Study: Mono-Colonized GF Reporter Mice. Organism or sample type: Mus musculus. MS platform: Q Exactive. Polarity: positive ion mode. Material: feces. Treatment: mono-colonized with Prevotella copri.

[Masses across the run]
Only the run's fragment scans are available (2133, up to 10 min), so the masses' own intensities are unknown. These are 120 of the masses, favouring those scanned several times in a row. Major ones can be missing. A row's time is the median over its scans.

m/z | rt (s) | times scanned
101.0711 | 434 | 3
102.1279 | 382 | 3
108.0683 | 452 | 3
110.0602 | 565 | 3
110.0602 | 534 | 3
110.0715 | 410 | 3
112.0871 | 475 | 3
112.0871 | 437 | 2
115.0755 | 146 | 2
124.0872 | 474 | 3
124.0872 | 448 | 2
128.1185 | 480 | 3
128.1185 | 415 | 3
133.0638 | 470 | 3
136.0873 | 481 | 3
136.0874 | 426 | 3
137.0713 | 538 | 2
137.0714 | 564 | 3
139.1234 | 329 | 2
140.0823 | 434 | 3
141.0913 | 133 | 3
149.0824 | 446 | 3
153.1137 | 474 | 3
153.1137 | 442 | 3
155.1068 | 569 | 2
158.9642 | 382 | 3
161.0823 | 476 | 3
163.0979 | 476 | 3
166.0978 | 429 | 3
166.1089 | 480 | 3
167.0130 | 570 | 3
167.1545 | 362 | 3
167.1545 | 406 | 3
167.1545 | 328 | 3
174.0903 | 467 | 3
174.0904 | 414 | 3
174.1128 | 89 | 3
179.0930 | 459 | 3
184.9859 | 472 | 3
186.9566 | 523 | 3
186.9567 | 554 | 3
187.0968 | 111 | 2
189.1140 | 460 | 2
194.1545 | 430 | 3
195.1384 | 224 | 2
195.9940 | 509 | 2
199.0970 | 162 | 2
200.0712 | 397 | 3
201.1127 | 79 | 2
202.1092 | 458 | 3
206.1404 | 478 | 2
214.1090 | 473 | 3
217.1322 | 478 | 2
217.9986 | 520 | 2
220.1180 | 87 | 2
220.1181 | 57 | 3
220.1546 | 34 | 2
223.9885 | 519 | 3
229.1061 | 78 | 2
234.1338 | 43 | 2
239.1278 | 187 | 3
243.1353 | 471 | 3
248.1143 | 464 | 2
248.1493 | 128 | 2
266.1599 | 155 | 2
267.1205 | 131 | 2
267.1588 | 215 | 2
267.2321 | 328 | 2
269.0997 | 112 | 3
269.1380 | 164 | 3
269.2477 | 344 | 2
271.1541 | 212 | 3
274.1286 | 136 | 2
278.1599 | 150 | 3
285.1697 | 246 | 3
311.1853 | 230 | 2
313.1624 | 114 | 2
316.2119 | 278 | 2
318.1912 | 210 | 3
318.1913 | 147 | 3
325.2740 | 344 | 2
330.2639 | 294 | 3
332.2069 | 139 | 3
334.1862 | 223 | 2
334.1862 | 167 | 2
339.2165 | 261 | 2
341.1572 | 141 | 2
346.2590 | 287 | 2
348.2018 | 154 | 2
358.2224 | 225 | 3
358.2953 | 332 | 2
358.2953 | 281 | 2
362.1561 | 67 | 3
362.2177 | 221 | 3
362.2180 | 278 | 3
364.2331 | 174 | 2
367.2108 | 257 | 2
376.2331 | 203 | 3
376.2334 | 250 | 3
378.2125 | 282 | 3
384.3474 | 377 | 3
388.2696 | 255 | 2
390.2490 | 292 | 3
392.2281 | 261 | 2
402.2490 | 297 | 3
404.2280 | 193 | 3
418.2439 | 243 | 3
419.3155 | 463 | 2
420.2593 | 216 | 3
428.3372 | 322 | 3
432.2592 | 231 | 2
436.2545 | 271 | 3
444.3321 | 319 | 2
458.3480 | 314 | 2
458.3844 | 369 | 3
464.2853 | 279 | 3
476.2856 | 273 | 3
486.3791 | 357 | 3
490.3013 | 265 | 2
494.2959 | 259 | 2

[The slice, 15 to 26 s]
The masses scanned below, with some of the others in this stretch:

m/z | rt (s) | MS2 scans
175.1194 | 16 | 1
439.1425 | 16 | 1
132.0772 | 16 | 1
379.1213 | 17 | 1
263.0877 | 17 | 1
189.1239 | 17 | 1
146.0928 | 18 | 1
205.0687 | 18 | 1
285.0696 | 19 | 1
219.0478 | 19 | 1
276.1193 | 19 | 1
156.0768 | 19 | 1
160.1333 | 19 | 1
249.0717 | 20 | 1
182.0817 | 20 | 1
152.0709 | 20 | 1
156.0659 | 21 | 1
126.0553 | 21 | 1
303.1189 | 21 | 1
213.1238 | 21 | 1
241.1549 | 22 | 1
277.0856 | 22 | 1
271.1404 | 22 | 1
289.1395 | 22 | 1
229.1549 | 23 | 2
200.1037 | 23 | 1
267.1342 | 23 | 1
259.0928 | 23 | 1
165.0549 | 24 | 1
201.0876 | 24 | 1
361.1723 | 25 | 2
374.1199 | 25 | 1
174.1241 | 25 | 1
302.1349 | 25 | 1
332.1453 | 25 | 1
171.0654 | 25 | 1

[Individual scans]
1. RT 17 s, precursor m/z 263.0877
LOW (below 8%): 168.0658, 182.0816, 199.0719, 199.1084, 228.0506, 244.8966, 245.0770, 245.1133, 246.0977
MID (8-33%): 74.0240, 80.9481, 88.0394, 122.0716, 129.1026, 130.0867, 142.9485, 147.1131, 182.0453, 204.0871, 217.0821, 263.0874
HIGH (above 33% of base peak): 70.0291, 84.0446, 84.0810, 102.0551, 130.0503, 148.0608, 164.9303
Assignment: The ion is C9H15N2O7+. Confidence 1.00.
Fragment ions: 263.0874 C9H15N2O7+ precursor | 245.0770 C9H13N2O6+ loss of H2O | 228.0506 C9H10NO6+ loss of H2O + NH3 | 217.0821 C8H13N2O5+ loss of CH2O2 | 204.0871 C8H14NO5+ loss of CHNO2 | 199.0719 C8H11N2O4+ loss of CH2O2 + H2O | 182.0453 C8H8NO4+ | 168.0658 C8H10NO3+ loss of CH5NO4 | 148.0608 C5H10NO4+ | 147.1131 C6H15N2O2+ | 130.0867 C6H12NO2+ | 130.0503 C5H8NO3+ | 129.1026 C6H13N2O+ | 102.0551 C4H8NO2+ | 88.0394 C3H6NO2+ | 84.0810 C5H10N+ | 84.0446 C4H6NO+ | 74.0240 C2H4NO2+ | 70.0291 C3H4NO+

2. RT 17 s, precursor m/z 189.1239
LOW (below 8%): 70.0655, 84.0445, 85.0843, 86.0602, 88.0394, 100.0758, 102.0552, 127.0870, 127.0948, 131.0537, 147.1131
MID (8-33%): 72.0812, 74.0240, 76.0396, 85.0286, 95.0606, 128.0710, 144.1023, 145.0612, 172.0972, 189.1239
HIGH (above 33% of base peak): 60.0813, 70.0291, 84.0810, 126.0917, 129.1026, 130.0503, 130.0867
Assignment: C8H17N2O3+; most likely C8H16N2O3 as [M+H]+. No structure assigned. Confidence 0.76.
Fragment ions: 189.1239 C8H17N2O3+ precursor | 172.0972 C8H14NO3+ loss of NH3 | 147.1131 C6H15N2O2+ loss of C2H2O | 145.0612 C5H9N2O3+ loss of C3H8 | 144.1023 C7H14NO2+ loss of CH3NO | 130.0867 C6H12NO2+ loss of C2H5NO | 130.0503 C5H8NO3+ loss of C3H9N | 129.1026 C6H13N2O+ loss of C2H4O2 | 128.0710 C6H10NO2+ loss of C2H7NO | 127.0870 C6H11N2O+ loss of C2H6O2 | 126.0917 C7H12NO+ loss of CH5NO2 | 102.0552 C4H8NO2+ loss of C4H9NO | 100.0758 C5H10NO+ loss of C3H7NO2 | 95.0606 C5H7N2+ | 88.0394 C3H6NO2+ | 86.0602 C4H8NO+ | 85.0286 C4H5O2+ | 84.0810 C5H10N+ | 84.0445 C4H6NO+ | 76.0396 C2H6NO2+ | 74.0240 C2H4NO2+ | 72.0812 C4H10N+ | 70.0655 C4H8N+ | 70.0291 C3H4NO+ | 60.0813 C3H10N+
Ranked candidates for C8H16N2O3 [M+H]+: 9% N-alpha-acetyllysine, CC(=O)NC(CCCCN)C(=O)O | 3% CC(C)NC(=O)CCC(N)C(=O)O | 88% not listed

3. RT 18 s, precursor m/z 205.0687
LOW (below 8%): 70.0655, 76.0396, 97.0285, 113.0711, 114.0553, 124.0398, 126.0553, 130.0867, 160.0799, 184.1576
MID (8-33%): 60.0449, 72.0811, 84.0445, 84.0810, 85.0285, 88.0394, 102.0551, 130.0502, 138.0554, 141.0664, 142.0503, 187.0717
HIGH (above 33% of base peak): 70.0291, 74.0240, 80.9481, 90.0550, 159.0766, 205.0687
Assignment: Small ions: 159.0766 C6H11N2O3+, 141.0664 C6H9N2O2+, 138.0554 C7H8NO2+, 130.0502 C5H8NO3+, 126.0553 C6H8NO2+, 124.0398 C6H6NO2+, 114.0553 C5H8NO2+, 113.0711 C5H9N2O+, 102.0551 C4H8NO2+, 88.0394 C3H6NO2+, 84.0810 C5H10N+, 84.0445 C4H6NO+, 76.0396 C2H6NO2+, 74.0240 C2H4NO2+, 70.0655 C4H8N+, 70.0291 C3H4NO+, 60.0449 C2H6NO+. Commonly read as 84.0810 (lysine or pipecolate immonium), though other structures fit.

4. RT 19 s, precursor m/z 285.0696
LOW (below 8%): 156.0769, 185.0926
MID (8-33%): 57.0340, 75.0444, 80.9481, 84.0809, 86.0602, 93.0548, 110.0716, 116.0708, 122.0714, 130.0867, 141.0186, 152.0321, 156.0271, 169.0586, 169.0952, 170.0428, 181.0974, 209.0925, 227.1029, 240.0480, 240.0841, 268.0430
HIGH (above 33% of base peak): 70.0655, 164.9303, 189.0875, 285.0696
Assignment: [M+Na]+ of C9H14N2O7; a weak lead is Asp-Glu, NC(CC(=O)O)C(=O)NC(CCC(=O)O)C(=O)O or something close to it. Confidence 0.55.
Fragment ions: 285.0696 C9H14N2NaO7+ precursor | 268.0430 C9H11NNaO7+ loss of NH3 | 240.0480 C8H11NNaO6+ loss of CH3NO | 189.0875 C7H13N2O4+ loss of C2HNaO3 | 170.0428 C5H9NNaO4+ | 169.0952 C6H14N2NaO2+ | 169.0586 C5H10N2NaO3+ | 156.0271 C4H7NNaO4+ | 152.0321 C5H7NNaO3+ | 141.0186 C6H5O4+ | 130.0867 C6H12NO2+ | 116.0708 C5H10NO2+ | 93.0548 C3H9O3+ | 86.0602 C4H8NO+ | 84.0809 C5H10N+ | 75.0444 C3H7O2+ | 70.0655 C4H8N+ | 57.0340 C3H5O+

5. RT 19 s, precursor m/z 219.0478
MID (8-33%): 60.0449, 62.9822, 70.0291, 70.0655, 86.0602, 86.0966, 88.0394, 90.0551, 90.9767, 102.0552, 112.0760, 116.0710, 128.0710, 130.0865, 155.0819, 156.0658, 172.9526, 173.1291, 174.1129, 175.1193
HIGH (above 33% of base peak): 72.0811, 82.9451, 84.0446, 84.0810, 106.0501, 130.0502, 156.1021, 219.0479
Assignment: Small ions: 88.0394 C3H6NO2+, 84.0446 C4H6NO+, 70.0291 C3H4NO+, 60.0449 C2H6NO+. Commonly read as 84.0446 (glutamate or glutamine fragment), though other structures fit.

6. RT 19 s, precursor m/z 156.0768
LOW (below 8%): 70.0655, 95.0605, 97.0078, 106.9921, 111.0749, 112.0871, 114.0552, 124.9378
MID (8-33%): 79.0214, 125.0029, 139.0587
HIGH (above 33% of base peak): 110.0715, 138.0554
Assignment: Likely histidine, NC(Cc1c[nH]cn1)C(=O)O (C6H9N3O2, [M+H]+).

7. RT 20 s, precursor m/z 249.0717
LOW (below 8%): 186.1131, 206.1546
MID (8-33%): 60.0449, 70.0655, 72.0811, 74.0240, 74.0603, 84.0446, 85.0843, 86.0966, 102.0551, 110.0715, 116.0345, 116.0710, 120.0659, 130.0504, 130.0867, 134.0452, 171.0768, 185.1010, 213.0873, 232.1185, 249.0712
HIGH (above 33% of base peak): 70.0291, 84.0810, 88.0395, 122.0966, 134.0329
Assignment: Likely Aspartyl-Aspartate, NC(CC(=O)O)C(=O)NC(CC(=O)O)C(=O)O or a close isomer (C8H12N2O7, [M+H]+). Confidence 0.75.
Fragment ions: 249.0712 C8H13N2O7+ precursor | 171.0768 C7H11N2O3+ loss of CH2O4 | 134.0452 C4H8NO4+ | 130.0867 C6H12NO2+ | 130.0504 C5H8NO3+ | 120.0659 C4H10NO3+ | 116.0710 C5H10NO2+ | 116.0345 C4H6NO3+ | 102.0551 C4H8NO2+ | 88.0395 C3H6NO2+ | 86.0966 C5H12N+ | 84.0810 C5H10N+ | 84.0446 C4H6NO+ | 74.0603 C3H8NO+ | 74.0240 C2H4NO2+ | 72.0811 C4H10N+ | 70.0655 C4H8N+ | 70.0291 C3H4NO+ | 60.0449 C2H6NO+

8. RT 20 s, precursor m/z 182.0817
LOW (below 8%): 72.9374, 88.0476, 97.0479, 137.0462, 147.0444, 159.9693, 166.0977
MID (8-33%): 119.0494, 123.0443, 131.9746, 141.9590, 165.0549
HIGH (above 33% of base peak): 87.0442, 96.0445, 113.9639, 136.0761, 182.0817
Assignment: Tentatively Tyrosine, NC(Cc1ccc(O)cc1)C(=O)O (C9H11NO3, [M+H]+). Confidence 0.67.
Fragment ions: 182.0817 C9H12NO3+ precursor | 165.0549 C9H9O3+ loss of NH3 | 147.0444 C9H7O2+ loss of H2O + NH3 | 136.0761 C8H10NO+ loss of CH2O2 | 123.0443 C7H7O2+ loss of C2H5NO | 119.0494 C8H7O+ loss of CH5NO2 | 96.0445 C5H6NO+ loss of C4H6O2 | 87.0442 C4H7O2+ loss of C5H5NO
Ranked candidates for C9H11NO3 [M+H]+: 67% Tyrosine, NC(Cc1ccc(O)cc1)C(=O)O | 33% not listed

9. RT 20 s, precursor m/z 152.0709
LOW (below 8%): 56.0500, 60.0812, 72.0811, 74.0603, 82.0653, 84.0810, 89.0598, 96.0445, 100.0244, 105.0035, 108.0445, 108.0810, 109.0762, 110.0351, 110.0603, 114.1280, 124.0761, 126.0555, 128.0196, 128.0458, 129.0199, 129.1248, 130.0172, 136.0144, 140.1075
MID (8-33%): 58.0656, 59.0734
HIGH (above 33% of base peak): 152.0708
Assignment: Best ion formula, uncertain: C8H10NO2+.

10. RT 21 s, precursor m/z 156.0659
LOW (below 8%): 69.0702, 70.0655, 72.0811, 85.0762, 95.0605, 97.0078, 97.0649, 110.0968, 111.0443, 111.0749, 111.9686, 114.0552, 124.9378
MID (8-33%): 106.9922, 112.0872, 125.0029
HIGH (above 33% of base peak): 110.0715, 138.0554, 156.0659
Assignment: Best ion formula, uncertain: C7H10NO3+. Possibly formed in the source.

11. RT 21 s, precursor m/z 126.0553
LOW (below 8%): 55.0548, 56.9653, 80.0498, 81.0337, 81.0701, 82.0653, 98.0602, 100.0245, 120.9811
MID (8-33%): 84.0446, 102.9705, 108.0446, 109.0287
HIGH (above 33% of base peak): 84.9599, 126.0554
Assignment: The ion is C6H8NO2+.

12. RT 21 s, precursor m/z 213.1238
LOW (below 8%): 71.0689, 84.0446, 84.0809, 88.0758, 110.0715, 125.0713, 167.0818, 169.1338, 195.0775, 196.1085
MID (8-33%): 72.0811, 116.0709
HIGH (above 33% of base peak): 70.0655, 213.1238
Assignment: [M+H]+ of C10H16N2O3; a weak lead is Pro-Pro, O=C(O)C1CCCN1C(=O)C1CCCN1 or something close to it. Confidence 0.70.
Fragment ions: 213.1238 C10H17N2O3+ precursor | 167.0818 C8H11N2O2+ loss of C2H6O | 125.0713 C6H9N2O+ loss of C4H8O2 | 116.0709 C5H10NO2+ loss of C5H7NO | 84.0809 C5H10N+ | 84.0446 C4H6NO+ | 72.0811 C4H10N+ | 70.0655 C4H8N+

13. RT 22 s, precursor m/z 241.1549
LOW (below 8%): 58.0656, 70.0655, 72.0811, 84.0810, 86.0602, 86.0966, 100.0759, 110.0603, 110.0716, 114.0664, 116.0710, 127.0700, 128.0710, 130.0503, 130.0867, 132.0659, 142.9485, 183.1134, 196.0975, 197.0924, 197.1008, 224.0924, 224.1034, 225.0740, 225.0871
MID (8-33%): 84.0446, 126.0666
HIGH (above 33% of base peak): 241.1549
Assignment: Best ion formula, uncertain: C12H21N2O3+. Confidence 0.79.
Fragment ions: 241.1549 C12H21N2O3+ precursor | 197.0924 C9H13N2O3+ loss of C3H8 | 196.0975 C10H14NO3+ loss of C2H7N | 183.1134 C9H15N2O2+ loss of C3H6O | 132.0659 C5H10NO3+ | 130.0867 C6H12NO2+ | 130.0503 C5H8NO3+ | 116.0710 C5H10NO2+ | 110.0603 C6H8NO+ | 100.0759 C5H10NO+ | 86.0966 C5H12N+ | 86.0602 C4H8NO+ | 84.0810 C5H10N+ | 84.0446 C4H6NO+ | 72.0811 C4H10N+ | 70.0655 C4H8N+ | 58.0656 C3H8N+

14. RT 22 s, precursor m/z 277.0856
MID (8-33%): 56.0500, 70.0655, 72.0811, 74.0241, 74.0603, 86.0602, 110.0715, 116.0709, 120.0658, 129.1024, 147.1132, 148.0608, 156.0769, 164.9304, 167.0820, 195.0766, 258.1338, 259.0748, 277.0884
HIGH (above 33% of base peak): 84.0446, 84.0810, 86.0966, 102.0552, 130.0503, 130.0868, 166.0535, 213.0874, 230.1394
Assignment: C10H17N2O5S+; most likely C10H16N2O5S as [M+H]+. No structure assigned. Confidence 0.72.
Fragment ions: 277.0884 C10H17N2O5S+ precursor | 259.0748 C10H15N2O4S+ loss of H2O | 213.0874 C9H13N2O4+ loss of CH4OS | 195.0766 C9H11N2O3+ | 167.0820 C8H11N2O2+ | 166.0535 C5H12NO3S+ | 148.0608 C5H10NO4+ | 147.1132 C6H15N2O2+ | 130.0868 C6H12NO2+ | 130.0503 C5H8NO3+ | 129.1024 C6H13N2O+ | 120.0658 C4H10NO3+ | 116.0709 C5H10NO2+ | 102.0552 C4H8NO2+ | 86.0966 C5H12N+ | 86.0602 C4H8NO+ | 84.0810 C5H10N+ | 84.0446 C4H6NO+ | 74.0603 C3H8NO+ | 74.0241 C2H4NO2+ | 72.0811 C4H10N+ | 70.0655 C4H8N+ | 56.0500 C3H6N+

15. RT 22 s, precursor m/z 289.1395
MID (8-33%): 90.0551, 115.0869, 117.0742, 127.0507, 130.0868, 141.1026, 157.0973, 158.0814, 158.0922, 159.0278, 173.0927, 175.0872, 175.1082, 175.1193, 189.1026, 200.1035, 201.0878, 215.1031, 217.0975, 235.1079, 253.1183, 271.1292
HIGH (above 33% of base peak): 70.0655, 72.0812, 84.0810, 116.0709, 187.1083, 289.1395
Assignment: C12H21N2O6+; most likely C12H20N2O6 as [M+H]+. No structure assigned. This scan alone may not settle the call. Confidence 0.82.
Fragment ions: 289.1395 C12H21N2O6+ precursor | 271.1292 C12H19N2O5+ loss of H2O | 253.1183 C12H17N2O4+ loss of 2 H2O | 235.1079 C12H15N2O3+ loss of 3 H2O | 217.0975 C12H13N2O2+ | 215.1031 C9H15N2O4+ loss of C3H6O2 | 201.0878 C8H13N2O4+ loss of C4H8O2 | 189.1026 C11H13N2O+ | 187.1083 C8H15N2O3+ | 175.1082 C7H15N2O3+ | 175.0872 C10H11N2O+ | 173.0927 C7H13N2O3+ | 158.0814 C7H12NO3+ | 157.0973 C7H13N2O2+ | 141.1026 C7H13N2O+ | 130.0868 C6H12NO2+ | 127.0507 C5H7N2O2+ | 116.0709 C5H10NO2+ | 115.0869 C5H11N2O+ | 90.0551 C3H8NO2+ | 84.0810 C5H10N+ | 72.0812 C4H10N+ | 70.0655 C4H8N+
Ranked candidates for C12H20N2O6 [M+H]+: 8% 4-[6-(2,3,4-trihydroxybutyl)pyrazin-2-yl]butane-1,2,3-triol, OCC(O)C(O)Cc1cncc(CC(O)C(O)CO)n1 | 6% 4-[5-(2,3,4-trihydroxybutyl)pyrazin-2-yl]butane-1,2,3-triol, OCC(O)C(O)Cc1cnc(CC(O)C(O)CO)cn1 (in silico) | 4% 1-[5-(3,4-dihydroxybutyl)pyrazin-2-yl]butane-1,2,3,4-tetrol, OCC(O)CCc1cnc(C(O)C(O)C(O)CO)cn1 | 82% not listed

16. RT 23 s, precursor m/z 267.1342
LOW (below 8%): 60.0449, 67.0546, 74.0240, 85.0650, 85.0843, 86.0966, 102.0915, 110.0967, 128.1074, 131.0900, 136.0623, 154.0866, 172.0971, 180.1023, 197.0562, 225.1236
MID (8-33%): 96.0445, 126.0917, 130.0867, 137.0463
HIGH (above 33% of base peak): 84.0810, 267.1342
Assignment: Best ion formula, uncertain: C13H19N2O4+. Another ion of the same compound would help confirm this. Confidence 0.83.
Fragment ions: 267.1342 C13H19N2O4+ precursor | 225.1236 C11H17N2O3+ loss of C2H2O | 197.0562 C8H9N2O4+ loss of C5H10 | 172.0971 C8H14NO3+ loss of C5H5NO | 154.0866 C8H12NO2+ | 130.0867 C6H12NO2+ | 126.0917 C7H12NO+ | 110.0967 C7H12N+ | 102.0915 C5H12NO+ | 96.0445 C5H6NO+ | 86.0966 C5H12N+ | 85.0650 C5H9O+ | 84.0810 C5H10N+ | 67.0546 C5H7+ | 60.0449 C2H6NO+

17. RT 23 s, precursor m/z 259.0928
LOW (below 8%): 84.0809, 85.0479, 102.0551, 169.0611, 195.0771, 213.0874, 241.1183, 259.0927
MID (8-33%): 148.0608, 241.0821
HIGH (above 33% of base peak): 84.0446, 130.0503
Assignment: [M+H-H2O]+ of C10H16N2O7; a weak lead is Glu-glu, NC(CCC(=O)O)C(=O)NC(CCC(=O)O)C(=O)O or something close to it. Confidence 0.53. Likely class: Carboxylic acids and derivatives.
Fragment ions: 259.0927 C10H15N2O6+ precursor | 241.0821 C10H13N2O5+ loss of H2O | 213.0874 C9H13N2O4+ loss of CH2O2 | 195.0771 C9H11N2O3+ loss of CH2O2 + H2O | 148.0608 C5H10NO4+ | 130.0503 C5H8NO3+ | 102.0551 C4H8NO2+ | 84.0809 C5H10N+ | 84.0446 C4H6NO+

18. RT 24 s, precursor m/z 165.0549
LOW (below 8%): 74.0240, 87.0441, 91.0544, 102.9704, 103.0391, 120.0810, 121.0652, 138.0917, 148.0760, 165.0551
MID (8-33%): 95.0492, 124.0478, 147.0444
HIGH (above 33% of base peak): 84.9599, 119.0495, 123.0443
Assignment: Appears at about the same time as scan 8, and together they fit one molecule, C9H11NO3, as [M+H]+ there and [M+H-NH3]+ here. The ion is then C9H9O3+.
Fragment ions: 165.0551 C9H9O3+ precursor | 147.0444 C9H7O2+ loss of H2O | 123.0443 C7H7O2+ loss of C2H2O | 121.0652 C8H9O+ loss of CO2 | 119.0495 C8H7O+ loss of CH2O2 | 95.0492 C6H7O+ loss of C3H2O2 | 91.0544 C7H7+ loss of C2H2O3

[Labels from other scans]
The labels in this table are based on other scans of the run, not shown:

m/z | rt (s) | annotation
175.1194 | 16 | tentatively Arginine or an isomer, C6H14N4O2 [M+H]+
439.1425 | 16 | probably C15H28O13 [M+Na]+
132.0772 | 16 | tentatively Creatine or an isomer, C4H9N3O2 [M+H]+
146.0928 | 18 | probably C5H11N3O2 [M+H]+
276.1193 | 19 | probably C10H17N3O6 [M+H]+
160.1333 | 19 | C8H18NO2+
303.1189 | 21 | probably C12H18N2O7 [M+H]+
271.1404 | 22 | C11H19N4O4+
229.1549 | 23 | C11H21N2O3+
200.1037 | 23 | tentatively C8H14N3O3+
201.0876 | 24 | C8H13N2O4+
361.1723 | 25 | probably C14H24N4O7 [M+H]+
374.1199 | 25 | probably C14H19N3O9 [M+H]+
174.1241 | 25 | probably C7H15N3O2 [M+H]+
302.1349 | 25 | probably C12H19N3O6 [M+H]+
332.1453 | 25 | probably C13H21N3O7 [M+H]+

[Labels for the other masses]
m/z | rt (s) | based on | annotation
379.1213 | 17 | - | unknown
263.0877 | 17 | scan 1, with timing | probably [M+H]+ of the molecule that gives 285.0696 (tentatively Asp-Glu or an isomer)
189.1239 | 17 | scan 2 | probably C8H16N2O3 [M+H]+
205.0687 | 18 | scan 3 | unknown
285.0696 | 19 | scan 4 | tentatively Asp-Glu or an isomer, C9H14N2O7 [M+Na]+
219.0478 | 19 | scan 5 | unknown
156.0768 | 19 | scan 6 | likely histidine, C6H9N3O2 [M+H]+
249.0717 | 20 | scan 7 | likely Aspartyl-Aspartate or an isomer, C8H12N2O7 [M+H]+
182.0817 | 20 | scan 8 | tentatively Tyrosine, C9H11NO3 [M+H]+
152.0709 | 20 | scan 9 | tentatively C8H10NO2+
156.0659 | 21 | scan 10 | tentatively C7H10NO3+
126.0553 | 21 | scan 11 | probably C6H8NO2+
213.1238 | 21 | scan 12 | tentatively Pro-Pro or an isomer, C10H16N2O3 [M+H]+
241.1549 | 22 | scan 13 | tentatively C12H21N2O3+
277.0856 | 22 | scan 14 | probably C10H16N2O5S [M+H]+
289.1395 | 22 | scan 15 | probably C12H20N2O6 [M+H]+
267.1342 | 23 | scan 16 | tentatively C13H19N2O4+
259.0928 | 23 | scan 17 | tentatively Glu-glu or an isomer, C10H16N2O7 [M+H-H2O]+
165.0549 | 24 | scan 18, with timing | probably [M+H-NH3]+ of the molecule that gives 182.0817 (tentatively Tyrosine)
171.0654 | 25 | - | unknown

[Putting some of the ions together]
- At 19 s, 2 masses probably come from one molecule, tentatively Asp-Glu or an isomer (C9H14N2O7): 285.0696 [M+Na]+ and 263.0877 [M+H]+.
- At 20 s, 2 masses probably come from one molecule, tentatively Tyrosine (C9H11NO3): 182.0817 [M+H]+ and 165.0549 [M+H-NH3]+.